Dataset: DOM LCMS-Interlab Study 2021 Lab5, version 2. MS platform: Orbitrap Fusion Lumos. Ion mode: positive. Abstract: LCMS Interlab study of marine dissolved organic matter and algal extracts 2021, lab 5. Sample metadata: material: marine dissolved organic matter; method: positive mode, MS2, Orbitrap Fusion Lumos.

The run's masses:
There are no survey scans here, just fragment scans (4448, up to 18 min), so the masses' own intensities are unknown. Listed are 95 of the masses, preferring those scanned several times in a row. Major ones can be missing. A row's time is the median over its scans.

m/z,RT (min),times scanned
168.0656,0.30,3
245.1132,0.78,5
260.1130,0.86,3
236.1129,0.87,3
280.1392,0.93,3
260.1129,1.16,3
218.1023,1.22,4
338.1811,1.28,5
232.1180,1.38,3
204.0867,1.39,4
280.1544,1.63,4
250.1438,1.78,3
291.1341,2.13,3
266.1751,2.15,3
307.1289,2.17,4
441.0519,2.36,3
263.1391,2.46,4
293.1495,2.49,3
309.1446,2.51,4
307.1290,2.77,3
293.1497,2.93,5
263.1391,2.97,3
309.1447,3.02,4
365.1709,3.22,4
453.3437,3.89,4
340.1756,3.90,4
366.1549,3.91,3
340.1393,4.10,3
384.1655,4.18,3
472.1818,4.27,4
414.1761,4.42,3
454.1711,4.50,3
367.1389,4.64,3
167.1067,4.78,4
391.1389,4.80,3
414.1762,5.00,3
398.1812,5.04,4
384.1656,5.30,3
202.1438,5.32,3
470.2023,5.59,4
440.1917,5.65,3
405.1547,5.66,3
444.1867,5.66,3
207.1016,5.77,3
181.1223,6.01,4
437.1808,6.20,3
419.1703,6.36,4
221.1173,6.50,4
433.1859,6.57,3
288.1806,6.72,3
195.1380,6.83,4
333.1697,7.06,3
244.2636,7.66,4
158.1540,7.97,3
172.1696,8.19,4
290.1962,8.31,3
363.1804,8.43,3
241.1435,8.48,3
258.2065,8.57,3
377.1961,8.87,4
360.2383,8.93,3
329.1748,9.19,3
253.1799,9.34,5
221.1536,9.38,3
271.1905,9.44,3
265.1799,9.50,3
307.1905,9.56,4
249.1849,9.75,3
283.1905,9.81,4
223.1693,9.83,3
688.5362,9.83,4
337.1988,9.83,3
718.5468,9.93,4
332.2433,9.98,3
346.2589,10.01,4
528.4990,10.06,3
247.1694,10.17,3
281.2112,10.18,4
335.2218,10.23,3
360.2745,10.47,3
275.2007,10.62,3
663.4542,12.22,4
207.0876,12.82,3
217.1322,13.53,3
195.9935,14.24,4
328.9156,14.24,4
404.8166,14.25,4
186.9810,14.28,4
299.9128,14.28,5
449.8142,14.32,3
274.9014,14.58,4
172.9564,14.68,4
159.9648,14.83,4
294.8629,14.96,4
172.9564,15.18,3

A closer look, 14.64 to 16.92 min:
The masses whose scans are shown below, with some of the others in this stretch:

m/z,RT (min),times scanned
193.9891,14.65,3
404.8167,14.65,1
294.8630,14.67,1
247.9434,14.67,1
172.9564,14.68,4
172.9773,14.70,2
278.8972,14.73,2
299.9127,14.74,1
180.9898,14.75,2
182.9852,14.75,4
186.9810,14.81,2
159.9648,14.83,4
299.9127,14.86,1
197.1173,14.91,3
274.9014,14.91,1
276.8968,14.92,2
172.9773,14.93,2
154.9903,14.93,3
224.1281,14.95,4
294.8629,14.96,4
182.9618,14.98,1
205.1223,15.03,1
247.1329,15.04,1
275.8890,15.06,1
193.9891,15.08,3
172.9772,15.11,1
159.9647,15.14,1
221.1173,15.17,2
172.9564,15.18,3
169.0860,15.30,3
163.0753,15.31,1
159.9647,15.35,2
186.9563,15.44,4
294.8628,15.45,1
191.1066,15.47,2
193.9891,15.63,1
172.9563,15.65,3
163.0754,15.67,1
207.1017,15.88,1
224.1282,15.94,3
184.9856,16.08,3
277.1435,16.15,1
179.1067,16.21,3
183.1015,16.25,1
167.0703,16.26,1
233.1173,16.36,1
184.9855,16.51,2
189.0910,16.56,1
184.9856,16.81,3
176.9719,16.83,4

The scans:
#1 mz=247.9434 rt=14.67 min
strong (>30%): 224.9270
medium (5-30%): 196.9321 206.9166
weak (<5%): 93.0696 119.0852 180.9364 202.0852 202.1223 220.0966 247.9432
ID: Reads as inorganic or metal-containing ion. Confidence 0.80.

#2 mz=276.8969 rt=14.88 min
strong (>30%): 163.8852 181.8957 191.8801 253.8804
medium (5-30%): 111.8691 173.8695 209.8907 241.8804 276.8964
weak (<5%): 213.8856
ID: Reads as inorganic or metal-containing ion. Confidence 0.80.

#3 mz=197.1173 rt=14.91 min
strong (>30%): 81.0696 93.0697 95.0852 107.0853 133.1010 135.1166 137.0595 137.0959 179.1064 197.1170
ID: Tentatively Loliolide, CC1(C)CC(O)CC2(C)OC(=O)C=C12 (C11H16O3, [M+H]+). Confidence 0.65. Class: Benzofurans.
Fragment ions:
- m/z 81.0696 C6H9+
- m/z 93.0697 C7H9+
- m/z 95.0852 C7H11+
- m/z 107.0853 C8H11+ (loss of C3H6O3)
- m/z 133.1010 C10H13+ (loss of CH2O2 + H2O)
- m/z 135.1166 C10H15+ (loss of CH2O3)
- m/z 137.0595 C8H9O2+ (loss of C3H8O)
- m/z 137.0959 C9H13O+ (loss of C2H4O2)
- m/z 179.1064 C11H15O2+ (loss of H2O)
- m/z 197.1170 C11H17O3+ (precursor)
Possible structures for C11H16O3 [M+H]+ (probability):
- Loliolide, CC1(C)CC(O)CC2(C)OC(=O)C=C12: 0.65
- something else: 0.35

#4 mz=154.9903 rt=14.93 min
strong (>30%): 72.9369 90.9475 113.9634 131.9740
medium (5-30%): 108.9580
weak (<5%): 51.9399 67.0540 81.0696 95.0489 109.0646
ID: Reads as inorganic or metal-containing ion. Confidence 0.80.

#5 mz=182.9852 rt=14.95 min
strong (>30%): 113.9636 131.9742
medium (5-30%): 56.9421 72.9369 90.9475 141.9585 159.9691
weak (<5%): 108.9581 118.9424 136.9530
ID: Reads as inorganic or metal-containing ion. Confidence 0.80.

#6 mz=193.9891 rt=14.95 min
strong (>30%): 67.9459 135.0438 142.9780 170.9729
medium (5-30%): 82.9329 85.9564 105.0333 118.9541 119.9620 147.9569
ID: No confident formula. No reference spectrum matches.

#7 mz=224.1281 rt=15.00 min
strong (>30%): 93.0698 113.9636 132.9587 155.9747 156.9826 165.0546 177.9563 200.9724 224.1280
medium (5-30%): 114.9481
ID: Ion formula probably C12H18NO3+. A better scan would help confirm this. Some main peaks are unassigned, so the spectrum may be mixed.

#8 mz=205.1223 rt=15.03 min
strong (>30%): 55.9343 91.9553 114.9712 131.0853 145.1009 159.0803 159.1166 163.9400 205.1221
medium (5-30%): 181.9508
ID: Ion formula C13H17O2+; adduct and structure open. Confidence 0.97.
Fragment ions:
- m/z 131.0853 C10H11+ (loss of C3H6O2)
- m/z 145.1009 C11H13+ (loss of C2H4O2)
- m/z 159.0803 C11H11O+ (loss of C2H6O)
- m/z 159.1166 C12H15+ (loss of CH2O2)
- m/z 205.1221 C13H17O2+ (precursor)

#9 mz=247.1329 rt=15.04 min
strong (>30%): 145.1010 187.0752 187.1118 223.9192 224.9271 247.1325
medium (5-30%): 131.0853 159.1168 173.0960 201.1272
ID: Ion formula C15H19O3+; adduct and structure open. Confidence 1.00.
Fragment ions:
- m/z 131.0853 C10H11+
- m/z 145.1010 C11H13+
- m/z 159.1168 C12H15+ (loss of C3H4O3)
- m/z 173.0960 C12H13O+ (loss of C3H6O2)
- m/z 187.0752 C12H11O2+ (loss of C3H8O)
- m/z 187.1118 C13H15O+ (loss of C2H4O2)
- m/z 201.1272 C14H17O+ (loss of CH2O2)
- m/z 247.1325 C15H19O3+ (precursor)

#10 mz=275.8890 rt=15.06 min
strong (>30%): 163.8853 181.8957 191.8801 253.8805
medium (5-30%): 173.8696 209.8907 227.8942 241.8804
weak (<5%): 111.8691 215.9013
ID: Reads as inorganic or metal-containing ion. Confidence 0.80.

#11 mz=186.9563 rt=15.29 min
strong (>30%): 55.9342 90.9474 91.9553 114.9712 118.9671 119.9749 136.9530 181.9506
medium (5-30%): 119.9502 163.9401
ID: Reads as inorganic or metal-containing ion. Confidence 0.80.

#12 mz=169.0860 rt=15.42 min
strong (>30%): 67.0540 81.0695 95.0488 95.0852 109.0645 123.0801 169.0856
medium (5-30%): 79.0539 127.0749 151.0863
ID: Ion formula probably C9H13O3+. The call may need more than this one scan. Confidence 0.76.
Fragment ions:
- m/z 67.0540 C5H7+
- m/z 79.0539 C6H7+ (loss of C3H6O3)
- m/z 81.0695 C6H9+ (loss of C3H4O3)
- m/z 95.0488 C6H7O+ (loss of C3H6O2)
- m/z 95.0852 C7H11+ (loss of C2H2O3)
- m/z 109.0645 C7H9O+ (loss of C2H4O2)
- m/z 123.0801 C8H11O+ (loss of CH2O2)
- m/z 127.0749 C7H11O2+ (loss of C2H2O)
- m/z 169.0856 C9H13O3+ (precursor)

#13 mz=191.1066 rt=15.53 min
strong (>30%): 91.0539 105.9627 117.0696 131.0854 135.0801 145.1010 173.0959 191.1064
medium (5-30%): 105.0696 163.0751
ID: Ion formula C12H15O2+; adduct and structure open. Confidence 1.00.
Fragment ions:
- m/z 91.0539 C7H7+
- m/z 105.0696 C8H9+ (loss of C4H6O2)
- m/z 117.0696 C9H9+ (loss of C3H6O2)
- m/z 131.0854 C10H11+ (loss of C2H4O2)
- m/z 135.0801 C9H11O+ (loss of C3H4O)
- m/z 145.1010 C11H13+ (loss of CH2O2)
- m/z 163.0751 C10H11O2+ (loss of C2H4)
- m/z 173.0959 C12H13O+ (loss of H2O)
- m/z 191.1064 C12H15O2+ (precursor)

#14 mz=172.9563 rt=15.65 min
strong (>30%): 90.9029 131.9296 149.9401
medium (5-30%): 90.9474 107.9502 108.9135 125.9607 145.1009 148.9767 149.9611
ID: Reads as inorganic or metal-containing ion. Confidence 0.65.

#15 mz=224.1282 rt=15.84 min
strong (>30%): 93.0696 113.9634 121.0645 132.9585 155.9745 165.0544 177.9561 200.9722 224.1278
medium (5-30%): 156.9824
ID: Ion formula probably C12H18NO3+. A better scan would help confirm this. Some main peaks are unassigned, so the spectrum may be mixed.

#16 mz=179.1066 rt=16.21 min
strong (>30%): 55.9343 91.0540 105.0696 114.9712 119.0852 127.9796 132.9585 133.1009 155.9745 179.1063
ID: Ion formula C11H15O2+; adduct and structure open. Confidence 1.00.
Fragment ions:
- m/z 91.0540 C7H7+ (loss of C4H8O2)
- m/z 105.0696 C8H9+ (loss of C3H6O2)
- m/z 119.0852 C9H11+ (loss of C2H4O2)
- m/z 133.1009 C10H13+ (loss of CH2O2)
- m/z 179.1063 C11H15O2+ (precursor)

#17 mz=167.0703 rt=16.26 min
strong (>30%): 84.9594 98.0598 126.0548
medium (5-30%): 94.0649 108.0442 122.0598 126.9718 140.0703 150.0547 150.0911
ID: Ion formula probably C9H11O3+. Some main peaks are unassigned, so the spectrum may be mixed.

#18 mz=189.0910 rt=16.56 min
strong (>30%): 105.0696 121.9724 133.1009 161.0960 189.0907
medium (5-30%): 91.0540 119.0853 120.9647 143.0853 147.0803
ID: Ion formula C12H13O2+; adduct and structure open. Confidence 1.00.
Fragment ions:
- m/z 91.0540 C7H7+ (loss of C5H6O2)
- m/z 105.0696 C8H9+ (loss of C4H4O2)
- m/z 119.0853 C9H11+ (loss of C3H2O2)
- m/z 133.1009 C10H13+ (loss of C2O2)
- m/z 143.0853 C11H11+ (loss of CH2O2)
- m/z 147.0803 C10H11O+ (loss of C2H2O)
- m/z 161.0960 C11H13O+ (loss of CO)
- m/z 189.0907 C12H13O2+ (precursor)

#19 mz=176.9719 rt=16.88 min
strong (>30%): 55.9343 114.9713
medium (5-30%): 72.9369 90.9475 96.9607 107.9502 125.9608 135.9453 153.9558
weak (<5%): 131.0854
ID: Reads as inorganic or metal-containing ion. Confidence 0.80.

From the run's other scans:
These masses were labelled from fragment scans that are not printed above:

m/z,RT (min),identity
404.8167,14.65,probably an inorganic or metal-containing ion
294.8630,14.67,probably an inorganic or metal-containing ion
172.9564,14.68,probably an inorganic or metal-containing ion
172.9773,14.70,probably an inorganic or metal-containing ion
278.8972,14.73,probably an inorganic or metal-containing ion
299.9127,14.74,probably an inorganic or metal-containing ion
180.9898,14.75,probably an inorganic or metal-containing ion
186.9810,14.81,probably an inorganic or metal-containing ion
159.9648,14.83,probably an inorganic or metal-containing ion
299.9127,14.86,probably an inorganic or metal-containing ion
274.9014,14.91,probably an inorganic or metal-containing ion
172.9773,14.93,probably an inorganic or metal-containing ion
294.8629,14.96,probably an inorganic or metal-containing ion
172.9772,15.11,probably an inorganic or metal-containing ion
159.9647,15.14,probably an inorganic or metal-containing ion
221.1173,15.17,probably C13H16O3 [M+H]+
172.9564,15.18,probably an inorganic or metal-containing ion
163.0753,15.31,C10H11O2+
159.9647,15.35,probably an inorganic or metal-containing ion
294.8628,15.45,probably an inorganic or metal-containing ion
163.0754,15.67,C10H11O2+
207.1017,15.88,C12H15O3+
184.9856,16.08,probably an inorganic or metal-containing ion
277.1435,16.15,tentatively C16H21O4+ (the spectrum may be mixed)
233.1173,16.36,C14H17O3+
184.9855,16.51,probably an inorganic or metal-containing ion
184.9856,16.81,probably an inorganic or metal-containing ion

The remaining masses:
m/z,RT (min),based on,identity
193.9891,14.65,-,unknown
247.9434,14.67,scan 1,probably an inorganic or metal-containing ion
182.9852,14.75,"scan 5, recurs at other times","probably an inorganic or metal-containing ion (perhaps background, or a peak's tail)"
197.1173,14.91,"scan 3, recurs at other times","tentatively Loliolide, C11H16O3 [M+H]+ (perhaps background, or a peak's tail)"
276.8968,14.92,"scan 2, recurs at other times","probably an inorganic or metal-containing ion (perhaps background, or a peak's tail)"
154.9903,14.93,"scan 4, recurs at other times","probably an inorganic or metal-containing ion (perhaps background, or a peak's tail)"
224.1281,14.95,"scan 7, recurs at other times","tentatively C12H18NO3+ (the spectrum may be mixed) (perhaps background, or a peak's tail)"
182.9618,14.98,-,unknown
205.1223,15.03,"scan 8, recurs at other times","C13H17O2+ (perhaps background, or a peak's tail)"
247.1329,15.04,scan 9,C15H19O3+
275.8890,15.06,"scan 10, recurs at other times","probably an inorganic or metal-containing ion (perhaps background, or a peak's tail)"
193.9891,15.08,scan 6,unknown
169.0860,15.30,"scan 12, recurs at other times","tentatively C9H13O3+ (perhaps background, or a peak's tail)"
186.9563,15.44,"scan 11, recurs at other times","probably an inorganic or metal-containing ion (perhaps background, or a peak's tail)"
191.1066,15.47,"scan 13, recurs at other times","C12H15O2+ (perhaps background, or a peak's tail)"
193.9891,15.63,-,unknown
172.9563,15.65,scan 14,probably an inorganic or metal-containing ion
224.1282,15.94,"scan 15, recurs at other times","tentatively C12H18NO3+ (the spectrum may be mixed) (perhaps background, or a peak's tail)"
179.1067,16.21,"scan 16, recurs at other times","C11H15O2+ (perhaps background, or a peak's tail)"
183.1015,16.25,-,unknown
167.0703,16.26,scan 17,tentatively C9H11O3+ (the spectrum may be mixed)
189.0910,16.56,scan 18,C12H13O2+
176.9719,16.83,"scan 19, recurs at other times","probably an inorganic or metal-containing ion (perhaps background, or a peak's tail)"